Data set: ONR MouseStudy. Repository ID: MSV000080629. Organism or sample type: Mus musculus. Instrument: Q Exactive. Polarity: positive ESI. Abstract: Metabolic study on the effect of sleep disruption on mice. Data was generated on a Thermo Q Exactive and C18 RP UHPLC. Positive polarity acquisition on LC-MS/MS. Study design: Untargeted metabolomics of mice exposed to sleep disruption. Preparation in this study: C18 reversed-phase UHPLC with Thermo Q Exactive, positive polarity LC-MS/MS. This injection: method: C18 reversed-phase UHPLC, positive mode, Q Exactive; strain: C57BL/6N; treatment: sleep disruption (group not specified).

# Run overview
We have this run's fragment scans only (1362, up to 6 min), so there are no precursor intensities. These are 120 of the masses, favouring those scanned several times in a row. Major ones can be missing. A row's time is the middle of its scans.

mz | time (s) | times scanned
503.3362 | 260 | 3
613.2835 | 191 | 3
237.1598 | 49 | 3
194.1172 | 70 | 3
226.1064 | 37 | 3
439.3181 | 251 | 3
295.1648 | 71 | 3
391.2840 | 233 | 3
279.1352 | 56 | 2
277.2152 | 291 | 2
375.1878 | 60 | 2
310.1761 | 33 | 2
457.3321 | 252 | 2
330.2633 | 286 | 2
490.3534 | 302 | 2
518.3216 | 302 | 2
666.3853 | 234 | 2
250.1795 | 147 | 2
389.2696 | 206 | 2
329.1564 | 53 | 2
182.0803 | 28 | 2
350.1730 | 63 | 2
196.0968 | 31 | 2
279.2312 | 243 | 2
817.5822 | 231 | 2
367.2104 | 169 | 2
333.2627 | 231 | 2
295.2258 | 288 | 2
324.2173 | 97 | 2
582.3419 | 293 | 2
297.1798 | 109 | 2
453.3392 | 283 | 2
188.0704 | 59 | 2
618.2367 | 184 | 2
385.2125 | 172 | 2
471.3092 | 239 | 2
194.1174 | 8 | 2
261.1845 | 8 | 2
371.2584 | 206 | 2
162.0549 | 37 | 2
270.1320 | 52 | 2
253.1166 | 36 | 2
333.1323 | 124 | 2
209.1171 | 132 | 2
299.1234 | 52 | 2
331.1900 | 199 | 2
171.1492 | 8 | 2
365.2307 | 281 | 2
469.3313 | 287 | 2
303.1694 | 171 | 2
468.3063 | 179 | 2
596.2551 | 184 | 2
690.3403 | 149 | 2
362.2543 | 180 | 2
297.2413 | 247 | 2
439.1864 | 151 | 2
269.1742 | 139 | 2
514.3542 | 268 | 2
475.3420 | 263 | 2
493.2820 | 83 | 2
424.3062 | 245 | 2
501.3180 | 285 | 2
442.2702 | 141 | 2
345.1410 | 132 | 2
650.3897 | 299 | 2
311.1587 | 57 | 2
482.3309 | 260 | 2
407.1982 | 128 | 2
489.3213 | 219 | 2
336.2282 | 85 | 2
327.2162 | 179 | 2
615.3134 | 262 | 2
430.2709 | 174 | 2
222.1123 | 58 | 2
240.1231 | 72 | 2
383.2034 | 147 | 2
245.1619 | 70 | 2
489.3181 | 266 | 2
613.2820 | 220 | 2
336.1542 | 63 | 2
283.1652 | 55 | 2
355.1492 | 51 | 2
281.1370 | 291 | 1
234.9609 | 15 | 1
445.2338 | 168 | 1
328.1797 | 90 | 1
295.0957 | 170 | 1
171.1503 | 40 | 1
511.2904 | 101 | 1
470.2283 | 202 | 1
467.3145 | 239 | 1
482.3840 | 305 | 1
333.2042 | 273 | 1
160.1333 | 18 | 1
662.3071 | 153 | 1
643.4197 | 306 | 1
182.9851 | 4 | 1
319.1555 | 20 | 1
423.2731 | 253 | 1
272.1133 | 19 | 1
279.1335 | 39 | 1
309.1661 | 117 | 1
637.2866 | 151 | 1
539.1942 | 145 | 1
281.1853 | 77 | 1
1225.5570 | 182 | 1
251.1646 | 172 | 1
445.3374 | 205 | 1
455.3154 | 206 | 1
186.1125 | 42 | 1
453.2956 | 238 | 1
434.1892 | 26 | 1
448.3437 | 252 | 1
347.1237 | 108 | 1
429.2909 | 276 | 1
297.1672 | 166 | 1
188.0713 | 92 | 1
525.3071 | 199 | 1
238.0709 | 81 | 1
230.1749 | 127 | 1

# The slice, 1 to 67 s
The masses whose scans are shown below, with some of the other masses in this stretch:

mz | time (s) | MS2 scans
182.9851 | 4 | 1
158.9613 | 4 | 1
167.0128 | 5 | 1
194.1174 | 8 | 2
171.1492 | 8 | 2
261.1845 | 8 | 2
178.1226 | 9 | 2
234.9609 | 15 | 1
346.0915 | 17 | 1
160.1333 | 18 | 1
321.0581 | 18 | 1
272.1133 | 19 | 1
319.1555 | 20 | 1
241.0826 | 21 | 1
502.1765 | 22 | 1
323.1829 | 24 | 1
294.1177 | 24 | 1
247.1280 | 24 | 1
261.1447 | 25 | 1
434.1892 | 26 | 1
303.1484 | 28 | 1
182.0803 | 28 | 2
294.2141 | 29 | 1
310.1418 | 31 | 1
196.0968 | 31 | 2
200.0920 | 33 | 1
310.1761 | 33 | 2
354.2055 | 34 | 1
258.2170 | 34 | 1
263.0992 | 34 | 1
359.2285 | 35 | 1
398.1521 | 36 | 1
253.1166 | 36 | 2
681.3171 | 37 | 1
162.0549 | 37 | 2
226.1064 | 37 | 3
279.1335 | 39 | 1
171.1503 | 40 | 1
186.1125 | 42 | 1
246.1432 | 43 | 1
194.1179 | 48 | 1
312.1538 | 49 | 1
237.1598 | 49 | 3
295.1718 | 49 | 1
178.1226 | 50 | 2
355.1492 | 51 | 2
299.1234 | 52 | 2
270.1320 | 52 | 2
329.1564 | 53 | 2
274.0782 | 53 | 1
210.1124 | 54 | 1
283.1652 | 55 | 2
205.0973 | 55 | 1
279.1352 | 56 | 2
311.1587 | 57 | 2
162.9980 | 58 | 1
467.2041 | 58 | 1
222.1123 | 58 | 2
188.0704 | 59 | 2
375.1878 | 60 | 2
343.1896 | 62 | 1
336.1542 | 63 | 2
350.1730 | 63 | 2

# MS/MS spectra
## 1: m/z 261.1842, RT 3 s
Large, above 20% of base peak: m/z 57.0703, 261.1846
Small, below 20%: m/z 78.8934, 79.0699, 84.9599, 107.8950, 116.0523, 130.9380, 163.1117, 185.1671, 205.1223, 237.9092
Tentative composition C17H25O2+. This scan alone may not settle the call.

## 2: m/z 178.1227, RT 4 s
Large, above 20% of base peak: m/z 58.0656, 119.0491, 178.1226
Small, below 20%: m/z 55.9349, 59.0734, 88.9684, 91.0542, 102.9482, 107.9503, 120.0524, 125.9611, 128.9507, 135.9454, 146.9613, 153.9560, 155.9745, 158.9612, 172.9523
[M]+ of C11H16NO; a weak lead is trimethyl(phenacyl)azanium, C[N+](C)(C)CC(=O)c1ccccc1 or something close to it.
Peak formulas, by exact mass:
  58.0656 = C3H8N+ loss of C8H8O
  91.0542 = C7H7+ loss of C4H9NO
  119.0491 = C8H7O+ loss of C3H9N
  178.1226 = precursor
Candidates for C11H16NO [M]+, with the chance of each:
  trimethyl(phenacyl)azanium, C[N+](C)(C)CC(=O)c1ccccc1 (0.44)
  none of these (0.56)

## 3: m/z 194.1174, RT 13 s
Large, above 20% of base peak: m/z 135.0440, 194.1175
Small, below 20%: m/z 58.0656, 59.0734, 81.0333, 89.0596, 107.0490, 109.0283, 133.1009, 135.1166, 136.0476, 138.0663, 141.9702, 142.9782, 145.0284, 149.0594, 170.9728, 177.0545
[M]+ of C11H16NO2; best candidate, uncertain: (4-carboxyphenyl)methyl-trimethylazanium, C[N+](C)(C)Cc1ccc(C(=O)O)cc1.
Peak formulas, by exact mass:
  58.0656 = C3H8N+ loss of C8H8O2
  107.0490 = C7H7O+ loss of C4H9NO
  135.0440 = C8H7O2+ loss of C3H9N
  194.1175 = precursor
Candidates for C11H16NO2 [M]+, with the chance of each:
  (4-carboxyphenyl)methyl-trimethylazanium, C[N+](C)(C)Cc1ccc(C(=O)O)cc1 (0.55)
  (3-carboxyphenyl)methyl-trimethylazanium, C[N+](C)(C)Cc1cccc(C(=O)O)c1 (0.06)
  none of these (0.39)

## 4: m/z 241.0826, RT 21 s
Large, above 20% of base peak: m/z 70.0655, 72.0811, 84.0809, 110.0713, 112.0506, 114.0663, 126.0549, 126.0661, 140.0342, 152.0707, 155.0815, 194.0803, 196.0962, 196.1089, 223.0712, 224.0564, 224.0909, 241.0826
Mass differences fit NH3 to 224.0564, H2O to 223.0712, C3H2O3 to 155.0815. Small ions: 140.0342 C6H6NO3+, 84.0809 C5H10N+, 72.0811 C4H10N+, 70.0655 C4H8N+. Possible markers: 84.0809 (lysine or pipecolate immonium), 70.0655 (proline immonium).

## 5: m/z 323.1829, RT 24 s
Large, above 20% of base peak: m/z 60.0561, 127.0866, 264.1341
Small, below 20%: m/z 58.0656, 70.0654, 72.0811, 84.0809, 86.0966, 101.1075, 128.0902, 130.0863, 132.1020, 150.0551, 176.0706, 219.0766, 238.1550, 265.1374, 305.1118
Tentative composition C14H23N6O3+.
Peak formulas, by exact mass:
  58.0656 = C3H8N+
  84.0809 = C5H10N+
  86.0966 = C5H12N+
  127.0866 = C6H11N2O+ loss of C8H12N4O2
  132.1020 = C6H14NO2+ loss of C8H9N5O
  238.1550 = C12H20N3O2+ loss of C2H3N3O
  264.1341 = C13H18N3O3+ loss of CH5N3

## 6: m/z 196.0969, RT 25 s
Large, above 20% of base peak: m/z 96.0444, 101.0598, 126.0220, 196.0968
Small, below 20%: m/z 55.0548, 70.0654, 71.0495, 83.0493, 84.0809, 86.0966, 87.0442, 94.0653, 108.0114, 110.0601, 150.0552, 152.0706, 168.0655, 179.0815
Ion formula C10H14NO3+; adduct and structure open.

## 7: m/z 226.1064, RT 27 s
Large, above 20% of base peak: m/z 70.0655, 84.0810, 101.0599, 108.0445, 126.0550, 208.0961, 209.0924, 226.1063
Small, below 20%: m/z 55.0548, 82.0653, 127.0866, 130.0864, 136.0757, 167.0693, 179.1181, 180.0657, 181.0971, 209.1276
Ion C11H16NO4+, likely [M+H]+ of C11H15NO4; structure open.
Peak formulas, by exact mass:
  55.0548 = C4H7+ loss of C7H9NO4
  70.0655 = C4H8N+ loss of C7H8O4
  82.0653 = C5H8N+ loss of C6H8O4
  84.0810 = C5H10N+ loss of C6H6O4
  101.0599 = C5H9O2+ loss of C6H7NO2
  108.0445 = C6H6NO+ loss of C5H10O3
  126.0550 = C6H8NO2+ loss of C5H8O2
  130.0864 = C6H12NO2+ loss of C5H4O2
  136.0757 = C8H10NO+ loss of C3H6O3
  167.0693 = C9H11O3+ loss of C2H5NO
  180.0657 = C9H10NO3+ loss of C2H6O
  208.0961 = C11H14NO3+ loss of H2O
  226.1063 = precursor

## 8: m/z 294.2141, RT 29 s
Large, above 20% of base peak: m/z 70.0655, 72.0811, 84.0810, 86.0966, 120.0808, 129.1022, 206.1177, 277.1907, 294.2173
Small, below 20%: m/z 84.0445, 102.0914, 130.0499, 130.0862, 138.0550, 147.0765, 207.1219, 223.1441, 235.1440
Small ions: 86.0966 C5H12N+, 84.0810 C5H10N+, 84.0445 C4H6NO+, 72.0811 C4H10N+, 70.0655 C4H8N+. Possible markers: 86.0966 (leucine or isoleucine immonium), 84.0810 (lysine or pipecolate immonium), 70.0655 (proline immonium).

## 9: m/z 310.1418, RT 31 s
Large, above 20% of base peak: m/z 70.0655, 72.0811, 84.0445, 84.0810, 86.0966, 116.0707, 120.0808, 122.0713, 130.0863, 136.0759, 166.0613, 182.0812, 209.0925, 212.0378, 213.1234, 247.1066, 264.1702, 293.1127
[M+H]+ of C14H19N3O5; a weak lead is Gln-Tyr, NC(=O)CCC(N)C(=O)NC(Cc1ccc(O)cc1)C(=O)O or something close to it. Likely class: Carboxylic acids and derivatives.
Peak formulas, by exact mass:
  70.0655 = C4H8N+
  72.0811 = C4H10N+
  84.0445 = C4H6NO+
  84.0810 = C5H10N+
  86.0966 = C5H12N+
  116.0707 = C5H10NO2+ loss of C9H10N2O3
  120.0808 = C8H10N+ loss of C6H10N2O5
  122.0713 = C6H8N3+ loss of C8H12O5
  130.0863 = C6H12NO2+ loss of C8H8N2O3
  136.0759 = C8H10NO+ loss of C6H10N2O4
  166.0613 = C7H8N3O2+ loss of C7H12O3
  182.0812 = C9H12NO3+ loss of C5H8N2O2
  209.0925 = C10H13N2O3+ loss of C4H7NO2
  213.1234 = C10H17N2O3+ loss of C4H3NO2
  247.1066 = C13H15N2O3+ loss of CH5NO2
  293.1127 = C14H17N2O5+ loss of NH3
Candidates for C14H19N3O5 [M+H]+, with the chance of each:
  Gln-Tyr, NC(=O)CCC(N)C(=O)NC(Cc1ccc(O)cc1)C(=O)O (0.41)
  none of these (0.59)

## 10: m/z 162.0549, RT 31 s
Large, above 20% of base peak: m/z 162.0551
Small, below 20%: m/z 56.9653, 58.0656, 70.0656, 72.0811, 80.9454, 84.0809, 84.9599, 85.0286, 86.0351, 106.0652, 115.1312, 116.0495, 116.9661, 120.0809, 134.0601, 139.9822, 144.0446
Ion C9H8NO2+, likely [M+H]+ of C9H7NO2; structure open.

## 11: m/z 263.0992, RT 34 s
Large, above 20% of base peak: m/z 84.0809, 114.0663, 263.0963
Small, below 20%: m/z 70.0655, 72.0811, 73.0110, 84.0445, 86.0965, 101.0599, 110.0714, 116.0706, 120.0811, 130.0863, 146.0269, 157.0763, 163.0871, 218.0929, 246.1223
Small ions: 120.0811 C8H10N+, 116.0706 C5H10NO2+, 86.0965 C5H12N+, 84.0809 C5H10N+, 84.0445 C4H6NO+, 72.0811 C4H10N+, 70.0655 C4H8N+. Possible markers: 120.0811 (phenylalanine immonium), 86.0965 (leucine or isoleucine immonium), 84.0809 (lysine or pipecolate immonium).

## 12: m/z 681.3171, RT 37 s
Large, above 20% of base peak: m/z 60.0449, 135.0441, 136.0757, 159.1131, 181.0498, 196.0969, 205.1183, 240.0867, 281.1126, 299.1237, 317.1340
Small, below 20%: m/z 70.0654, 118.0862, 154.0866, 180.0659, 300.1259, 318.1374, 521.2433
Small ions: 118.0862 C5H12NO2+, 70.0654 C4H8N+, 60.0449 C2H6NO+.

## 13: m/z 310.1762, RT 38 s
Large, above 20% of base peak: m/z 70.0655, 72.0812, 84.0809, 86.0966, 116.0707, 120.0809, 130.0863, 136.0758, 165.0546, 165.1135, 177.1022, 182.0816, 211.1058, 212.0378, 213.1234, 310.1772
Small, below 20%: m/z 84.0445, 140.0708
[M+H]+ of C15H23N3O4; a weak lead is Pro-Pro-Pro, O=C(O)C1CCCN1C(=O)C1CCCN1C(=O)C1CCCN1 or something close to it. Likely class: Polypeptides.
Peak formulas, by exact mass:
  70.0655 = C4H8N+
  72.0812 = C4H10N+
  84.0445 = C4H6NO+
  84.0809 = C5H10N+
  86.0966 = C5H12N+
  116.0707 = C5H10NO2+ loss of C10H14N2O2
  120.0809 = C8H10N+ loss of C7H14N2O4
  130.0863 = C6H12NO2+ loss of C9H12N2O2
  136.0758 = C8H10NO+ loss of C7H14N2O3
  140.0708 = C7H10NO2+ loss of C8H14N2O2
  165.0546 = C9H9O3+ loss of C6H15N3O
  177.1022 = C10H13N2O+ loss of C5H11NO3
  182.0816 = C9H12NO3+ loss of C6H12N2O
  213.1234 = C10H17N2O3+ loss of C5H7NO
  310.1772 = precursor

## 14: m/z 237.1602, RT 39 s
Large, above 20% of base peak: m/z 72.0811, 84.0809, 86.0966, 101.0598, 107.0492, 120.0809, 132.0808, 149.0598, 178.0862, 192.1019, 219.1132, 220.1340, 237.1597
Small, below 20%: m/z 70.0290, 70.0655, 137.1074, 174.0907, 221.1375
Ion C13H21N2O2+, likely [M+H]+ of C13H20N2O2; structure open.
Peak formulas, by exact mass:
  70.0290 = C3H4NO+ loss of C10H17NO
  70.0655 = C4H8N+ loss of C9H13NO2
  72.0811 = C4H10N+ loss of C9H11NO2
  84.0809 = C5H10N+ loss of C8H11NO2
  86.0966 = C5H12N+ loss of C8H9NO2
  101.0598 = C5H9O2+ loss of C8H12N2
  107.0492 = C7H7O+ loss of C6H14N2O
  120.0809 = C8H10N+ loss of C5H11NO2
  132.0808 = C9H10N+ loss of C4H11NO2
  137.1074 = C8H13N2+ loss of C5H8O2
  149.0598 = C9H9O2+ loss of C4H12N2
  174.0907 = C11H12NO+
  178.0862 = C10H12NO2+ loss of C3H9N
  192.1019 = C11H14NO2+ loss of C2H7N
  220.1340 = C13H18NO2+ loss of NH3
  237.1597 = precursor
Candidates for C13H20N2O2 [M+H]+, with the chance of each:
  N-(4-aminobutyl)-3-(2-hydroxyphenyl)propanamide, NCCCCNC(=O)CCc1ccccc1O (0.11)
  N-(4-aminobutyl)-3-(4-hydroxyphenyl)propanimidic acid, NCCCCNC(=O)CCc1ccc(O)cc1 (0.09)
  NCCCCNC(Cc1ccccc1)C(=O)O (in silico) (0.06)
  none of these (0.74)

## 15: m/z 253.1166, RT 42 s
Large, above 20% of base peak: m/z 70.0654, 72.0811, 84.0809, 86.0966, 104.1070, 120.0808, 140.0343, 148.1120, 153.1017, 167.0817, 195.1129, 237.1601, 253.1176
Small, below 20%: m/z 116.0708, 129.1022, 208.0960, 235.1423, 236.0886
Tentative composition C12H17N2O4+. This scan alone may not settle the call.
Peak formulas, by exact mass:
  70.0654 = C4H8N+ loss of C8H9NO4
  72.0811 = C4H10N+ loss of C8H7NO4
  84.0809 = C5H10N+ loss of C7H7NO4
  86.0966 = C5H12N+ loss of C7H5NO4
  116.0708 = C5H10NO2+ loss of C7H7NO2
  120.0808 = C8H10N+ loss of C4H7NO4
  129.1022 = C6H13N2O+ loss of C6H4O3
  140.0343 = C6H6NO3+ loss of C6H11NO
  148.1120 = C10H14N+ loss of C2H3NO4
  153.1017 = C8H13N2O+ loss of C4H4O3
  167.0817 = C8H11N2O2+ loss of C4H6O2
  195.1129 = C10H15N2O2+ loss of C2H2O2
  208.0960 = C11H14NO3+ loss of CH3NO
  253.1176 = precursor

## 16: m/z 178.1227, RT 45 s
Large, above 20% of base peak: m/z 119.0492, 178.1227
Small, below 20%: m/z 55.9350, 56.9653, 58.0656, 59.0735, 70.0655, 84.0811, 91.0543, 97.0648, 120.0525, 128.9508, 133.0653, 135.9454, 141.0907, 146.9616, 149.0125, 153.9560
Likely trimethyl(phenacyl)azanium, C[N+](C)(C)CC(=O)c1ccccc1 (C11H16NO, [M]+).
Peak formulas, by exact mass:
  58.0656 = C3H8N+ dimethyliminium
  84.0811 = C5H10N+ loss of C6H6O
  91.0543 = C7H7+ loss of C4H9NO
  97.0648 = C6H9O+ loss of C5H7N
  119.0492 = C8H7O+ from *CC(=O)c1ccccc1
  178.1227 = precursor
Candidates for C11H16NO [M]+, with the chance of each:
  trimethyl(phenacyl)azanium, C[N+](C)(C)CC(=O)c1ccccc1 (0.74)
  none of these (0.26)

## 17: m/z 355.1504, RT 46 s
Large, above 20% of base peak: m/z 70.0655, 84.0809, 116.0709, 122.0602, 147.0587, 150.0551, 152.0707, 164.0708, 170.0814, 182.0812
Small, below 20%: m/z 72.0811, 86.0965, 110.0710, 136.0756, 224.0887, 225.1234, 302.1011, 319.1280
Tentative composition C16H23N2O7+. This scan alone may not settle the call.
Peak formulas, by exact mass:
  70.0655 = C4H8N+
  72.0811 = C4H10N+
  84.0809 = C5H10N+
  86.0965 = C5H12N+
  116.0709 = C5H10NO2+
  122.0602 = C7H8NO+
  136.0756 = C8H10NO+
  150.0551 = C8H8NO2+
  152.0707 = C8H10NO2+
  164.0708 = C9H10NO2+ loss of C7H13NO5
  170.0814 = C8H12NO3+ loss of C8H11NO4
  182.0812 = C9H12NO3+ loss of C7H11NO4
  225.1234 = C11H17N2O3+ loss of C5H6O4
  302.1011 = C16H16NO5+ loss of 2 H2O + NH3
  319.1280 = C16H19N2O5+ loss of 2 H2O

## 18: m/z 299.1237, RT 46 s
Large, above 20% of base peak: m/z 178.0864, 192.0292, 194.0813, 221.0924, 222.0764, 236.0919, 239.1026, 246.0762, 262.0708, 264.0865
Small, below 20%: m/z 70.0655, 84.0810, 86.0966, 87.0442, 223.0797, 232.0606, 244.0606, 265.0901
Tentative composition C13H19N2O6+. This scan alone may not settle the call.
Peak formulas, by exact mass:
  70.0655 = C4H8N+
  84.0810 = C5H10N+
  86.0966 = C5H12N+
  87.0442 = C4H7O2+
  178.0864 = C10H12NO2+ loss of C3H7NO4
  194.0813 = C10H12NO3+ loss of C3H7NO3
  221.0924 = C11H13N2O3+ loss of C2H6O3
  222.0764 = C11H12NO4+ loss of C2H7NO2
  232.0606 = C12H10NO4+
  236.0919 = C12H14NO4+ loss of CH5NO2
  239.1026 = C11H15N2O4+ loss of C2H4O2
  246.0762 = C13H12NO4+ loss of 2 H2O + NH3
  264.0865 = C13H14NO5+ loss of H2O + NH3

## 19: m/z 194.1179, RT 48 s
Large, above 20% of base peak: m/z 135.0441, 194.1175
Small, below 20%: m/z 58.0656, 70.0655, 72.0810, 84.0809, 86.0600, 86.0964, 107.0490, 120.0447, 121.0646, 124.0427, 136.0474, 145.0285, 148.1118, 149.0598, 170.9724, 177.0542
Ion C11H16NO2+, likely [M+H]+ of C11H15NO2; structure open.
Peak formulas, by exact mass:
  58.0656 = C3H8N+ loss of C8H8O2
  70.0655 = C4H8N+ loss of C7H8O2
  72.0810 = C4H10N+ loss of C7H6O2
  84.0809 = C5H10N+ loss of C6H6O2
  86.0600 = C4H8NO+ loss of C7H8O
  86.0964 = C5H12N+ loss of C6H4O2
  107.0490 = C7H7O+ loss of C4H9NO
  120.0447 = C7H6NO+ loss of C4H10O
  121.0646 = C8H9O+ loss of C3H7NO
  135.0441 = C8H7O2+ loss of C3H9N
  148.1118 = C10H14N+ loss of CH2O2
  149.0598 = C9H9O2+ loss of C2H7N
  194.1175 = precursor

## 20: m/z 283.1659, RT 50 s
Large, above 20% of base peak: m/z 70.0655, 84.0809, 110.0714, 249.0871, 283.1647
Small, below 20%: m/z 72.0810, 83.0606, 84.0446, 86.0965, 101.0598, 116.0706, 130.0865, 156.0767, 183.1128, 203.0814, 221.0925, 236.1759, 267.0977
Tentative composition C14H23N2O4+. This scan alone may not settle the call.
Peak formulas, by exact mass:
  70.0655 = C4H8N+
  72.0810 = C4H10N+
  83.0606 = C4H7N2+
  84.0446 = C4H6NO+ loss of C10H17NO3
  84.0809 = C5H10N+ loss of C9H13NO4
  86.0965 = C5H12N+ loss of C9H11NO4
  101.0598 = C5H9O2+ loss of C9H14N2O2
  116.0706 = C5H10NO2+ loss of C9H13NO2
  130.0865 = C6H12NO2+ loss of C8H11NO2
  183.1128 = C9H15N2O2+ loss of C5H8O2
  203.0814 = C11H11N2O2+
  221.0925 = C11H13N2O3+
  283.1647 = precursor

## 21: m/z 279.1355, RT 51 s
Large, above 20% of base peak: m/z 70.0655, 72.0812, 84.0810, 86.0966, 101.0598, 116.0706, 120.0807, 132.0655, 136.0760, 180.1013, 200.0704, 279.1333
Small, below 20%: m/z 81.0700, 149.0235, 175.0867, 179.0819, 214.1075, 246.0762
Tentative composition C14H19N2O4+. This scan alone may not settle the call.
Peak formulas, by exact mass:
  70.0655 = C4H8N+
  72.0812 = C4H10N+
  81.0700 = C6H9+ loss of C8H10N2O4
  84.0810 = C5H10N+ loss of C9H9NO4
  86.0966 = C5H12N+ loss of C9H7NO4
  101.0598 = C5H9O2+ loss of C9H10N2O2
  116.0706 = C5H10NO2+ loss of C9H9NO2
  120.0807 = C8H10N+ loss of C6H9NO4
  132.0655 = C5H10NO3+ loss of C9H9NO
  136.0760 = C8H10NO+ loss of C6H9NO3
  149.0235 = C8H5O3+ loss of C6H14N2O
  175.0867 = C10H11N2O+ loss of C4H8O3
  179.0819 = C9H11N2O2+ loss of C5H8O2
  180.1013 = C10H14NO2+ loss of C4H5NO2
  200.0704 = C12H10NO2+
  214.1075 = C10H16NO4+ loss of C4H3N
  279.1333 = precursor

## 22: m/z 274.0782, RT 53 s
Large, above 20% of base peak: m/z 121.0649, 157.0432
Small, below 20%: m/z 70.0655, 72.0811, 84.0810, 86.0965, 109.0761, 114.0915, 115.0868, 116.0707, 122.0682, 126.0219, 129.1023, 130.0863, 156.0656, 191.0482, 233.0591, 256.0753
Small ions: 116.0707 C5H10NO2+, 84.0810 C5H10N+, 72.0811 C4H10N+, 70.0655 C4H8N+. Possible markers: 84.0810 (lysine or pipecolate immonium).

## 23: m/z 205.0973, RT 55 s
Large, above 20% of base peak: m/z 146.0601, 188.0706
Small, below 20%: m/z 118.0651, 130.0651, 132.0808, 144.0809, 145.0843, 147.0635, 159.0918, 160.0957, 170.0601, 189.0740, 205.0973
[M+H]+, C11H12N2O2, c1(CC(N)C(=O)O)c[nH]c2ccccc12, Tryptophan [level 2] Could also be O=C(O)CNCc1c[nH]c2ccccc12. Compound class: Indoles and derivatives.
Peak formulas, by exact mass:
  118.0651 = C8H8N+ loss of C3H5NO2
  130.0651 = C9H8N+ loss of C2H5NO2
  132.0808 = C9H10N+ loss of C2H3NO2
  144.0809 = C10H10N+ loss of CH3NO2
  146.0601 = C9H8NO+ loss of C2H5NO
  159.0918 = C10H11N2+ loss of CH2O2
  170.0601 = C11H8NO+ loss of H2O + NH3
  188.0706 = C11H10NO2+ loss of NH3
  205.0973 = precursor

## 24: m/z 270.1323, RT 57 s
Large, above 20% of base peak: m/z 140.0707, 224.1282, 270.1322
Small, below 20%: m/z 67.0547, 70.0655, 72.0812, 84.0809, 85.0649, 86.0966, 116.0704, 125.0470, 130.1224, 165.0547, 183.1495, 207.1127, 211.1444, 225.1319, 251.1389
Tentative composition C11H21NNaO5+. This ion alone may not settle the call.
Peak formulas, by exact mass:
  67.0547 = C5H7+
  70.0655 = C4H8N+
  72.0812 = C4H10N+ loss of C7H11NaO5
  84.0809 = C5H10N+ loss of C6H11NaO5
  85.0649 = C5H9O+ loss of C6H12NNaO4
  86.0966 = C5H12N+ loss of C6H9NaO5
  116.0704 = C5H10NO2+ loss of C6H11NaO3
  130.1224 = C7H16NO+ loss of C4H5NaO4
  140.0707 = C7H10NO2+
  165.0547 = C9H9O3+
  270.1322 = precursor

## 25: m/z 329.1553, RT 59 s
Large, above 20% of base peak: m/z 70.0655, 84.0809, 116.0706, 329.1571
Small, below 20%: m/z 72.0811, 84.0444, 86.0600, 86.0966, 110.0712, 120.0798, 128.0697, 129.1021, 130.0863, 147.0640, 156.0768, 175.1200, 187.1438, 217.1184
Small ions: 116.0706 C5H10NO2+, 86.0966 C5H12N+, 86.0600 C4H8NO+, 84.0809 C5H10N+, 84.0444 C4H6NO+, 72.0811 C4H10N+, 70.0655 C4H8N+. Possible markers: 86.0966 (leucine or isoleucine immonium), 84.0809 (lysine or pipecolate immonium), 84.0444 (glutamate or glutamine fragment).

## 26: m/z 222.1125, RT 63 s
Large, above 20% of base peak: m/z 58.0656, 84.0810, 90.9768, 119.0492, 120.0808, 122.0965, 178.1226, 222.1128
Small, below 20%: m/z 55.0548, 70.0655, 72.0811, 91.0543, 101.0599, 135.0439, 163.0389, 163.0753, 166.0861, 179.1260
Ion formula C12H16NO3+; adduct and structure open. This scan alone may not settle the call.
Peak formulas, by exact mass:
  55.0548 = C4H7+ loss of C8H9NO3
  58.0656 = C3H8N+ loss of C9H8O3
  70.0655 = C4H8N+ loss of C8H8O3
  72.0811 = C4H10N+ loss of C8H6O3
  84.0810 = C5H10N+ loss of C7H6O3
  91.0543 = C7H7+ loss of C5H9NO3
  101.0599 = C5H9O2+ loss of C7H7NO
  119.0492 = C8H7O+ loss of C4H9NO2
  120.0808 = C8H10N+ loss of C4H6O3
  122.0965 = C8H12N+ loss of C4H4O3
  135.0439 = C8H7O2+ loss of C4H9NO
  163.0389 = C9H7O3+ loss of C3H9N
  163.0753 = C10H11O2+ loss of C2H5NO
  166.0861 = C9H12NO2+ loss of C3H4O
  178.1226 = C11H16NO+ loss of CO2
  222.1128 = precursor

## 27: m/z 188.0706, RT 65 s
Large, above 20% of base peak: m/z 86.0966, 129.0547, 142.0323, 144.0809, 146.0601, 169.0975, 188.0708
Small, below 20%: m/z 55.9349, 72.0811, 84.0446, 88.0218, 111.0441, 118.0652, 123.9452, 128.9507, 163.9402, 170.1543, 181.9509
Comes out with scan 23, and the two masses fit one molecule, C11H12N2O2, as [M+H]+ there and [M+H-NH3]+ here. So this ion is probably C11H10NO2+.

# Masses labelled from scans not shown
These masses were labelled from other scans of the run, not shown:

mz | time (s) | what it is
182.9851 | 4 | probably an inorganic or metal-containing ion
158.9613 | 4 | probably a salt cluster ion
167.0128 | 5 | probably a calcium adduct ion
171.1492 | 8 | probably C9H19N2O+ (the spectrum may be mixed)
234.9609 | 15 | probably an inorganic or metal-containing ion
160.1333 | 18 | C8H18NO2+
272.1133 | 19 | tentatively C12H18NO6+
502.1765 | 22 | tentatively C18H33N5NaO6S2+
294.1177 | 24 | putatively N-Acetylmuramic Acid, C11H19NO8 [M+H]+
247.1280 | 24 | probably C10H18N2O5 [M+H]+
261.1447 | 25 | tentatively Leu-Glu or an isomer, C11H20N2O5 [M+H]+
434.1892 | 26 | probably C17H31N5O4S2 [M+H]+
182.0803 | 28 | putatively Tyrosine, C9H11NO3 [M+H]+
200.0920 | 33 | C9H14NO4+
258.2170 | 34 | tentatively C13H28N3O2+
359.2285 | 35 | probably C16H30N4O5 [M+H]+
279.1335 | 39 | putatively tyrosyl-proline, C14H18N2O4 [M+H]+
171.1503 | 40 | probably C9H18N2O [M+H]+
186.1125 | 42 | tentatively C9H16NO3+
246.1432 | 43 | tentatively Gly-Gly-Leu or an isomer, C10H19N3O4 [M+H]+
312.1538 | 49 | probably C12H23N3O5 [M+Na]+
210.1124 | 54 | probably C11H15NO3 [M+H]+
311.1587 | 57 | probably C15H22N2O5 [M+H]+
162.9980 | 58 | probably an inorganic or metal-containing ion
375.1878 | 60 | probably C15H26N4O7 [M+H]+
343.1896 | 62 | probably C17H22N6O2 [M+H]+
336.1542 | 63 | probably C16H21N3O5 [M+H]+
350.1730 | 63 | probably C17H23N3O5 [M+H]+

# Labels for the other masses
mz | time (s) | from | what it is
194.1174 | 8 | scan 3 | tentatively (4-carboxyphenyl)methyl-trimethylazanium, C11H16NO2 [M]+, usually a lab contaminant
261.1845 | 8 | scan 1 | tentatively C17H25O2+
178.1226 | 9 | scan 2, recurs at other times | tentatively trimethyl(phenacyl)azanium or an isomer, C11H16NO [M]+ (perhaps background, or a peak's tail)
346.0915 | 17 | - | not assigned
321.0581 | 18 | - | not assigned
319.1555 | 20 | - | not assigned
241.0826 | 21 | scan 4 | not assigned
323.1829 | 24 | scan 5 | tentatively C14H23N6O3+
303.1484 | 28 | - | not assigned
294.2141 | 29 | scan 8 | not assigned
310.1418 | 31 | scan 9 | tentatively Gln-Tyr or an isomer, C14H19N3O5 [M+H]+
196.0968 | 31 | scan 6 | probably C10H14NO3+
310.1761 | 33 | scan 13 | tentatively Pro-Pro-Pro or an isomer, C15H23N3O4 [M+H]+
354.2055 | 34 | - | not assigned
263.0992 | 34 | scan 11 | not assigned
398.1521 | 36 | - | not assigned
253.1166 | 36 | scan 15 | tentatively C12H17N2O4+
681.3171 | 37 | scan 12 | not assigned
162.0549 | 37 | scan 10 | probably C9H7NO2 [M+H]+
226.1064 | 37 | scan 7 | probably C11H15NO4 [M+H]+
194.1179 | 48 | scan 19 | probably C11H15NO2 [M+H]+
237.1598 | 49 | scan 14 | probably C13H20N2O2 [M+H]+
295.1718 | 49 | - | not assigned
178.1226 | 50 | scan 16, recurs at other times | likely trimethyl(phenacyl)azanium, C11H16NO [M]+ (perhaps background, or a peak's tail)
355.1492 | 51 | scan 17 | tentatively C16H23N2O7+
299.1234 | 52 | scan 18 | tentatively C13H19N2O6+
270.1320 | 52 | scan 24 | tentatively C11H21NNaO5+
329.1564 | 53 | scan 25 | not assigned
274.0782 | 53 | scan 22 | not assigned
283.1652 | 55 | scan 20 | tentatively C14H23N2O4+
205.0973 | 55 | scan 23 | putatively Tryptophan or an isomer, C11H12N2O2 [M+H]+
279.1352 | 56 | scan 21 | tentatively C14H19N2O4+
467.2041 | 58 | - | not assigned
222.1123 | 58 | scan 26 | probably C12H16NO3+
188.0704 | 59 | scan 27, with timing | probably [M+H-NH3]+ of the molecule that gives 205.0973 (putatively Tryptophan or an isomer)

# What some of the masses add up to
- At 55 s, 2 masses probably come from one molecule, putatively Tryptophan or an isomer (C11H12N2O2): 205.0973 [M+H]+ and 188.0704 [M+H-NH3]+.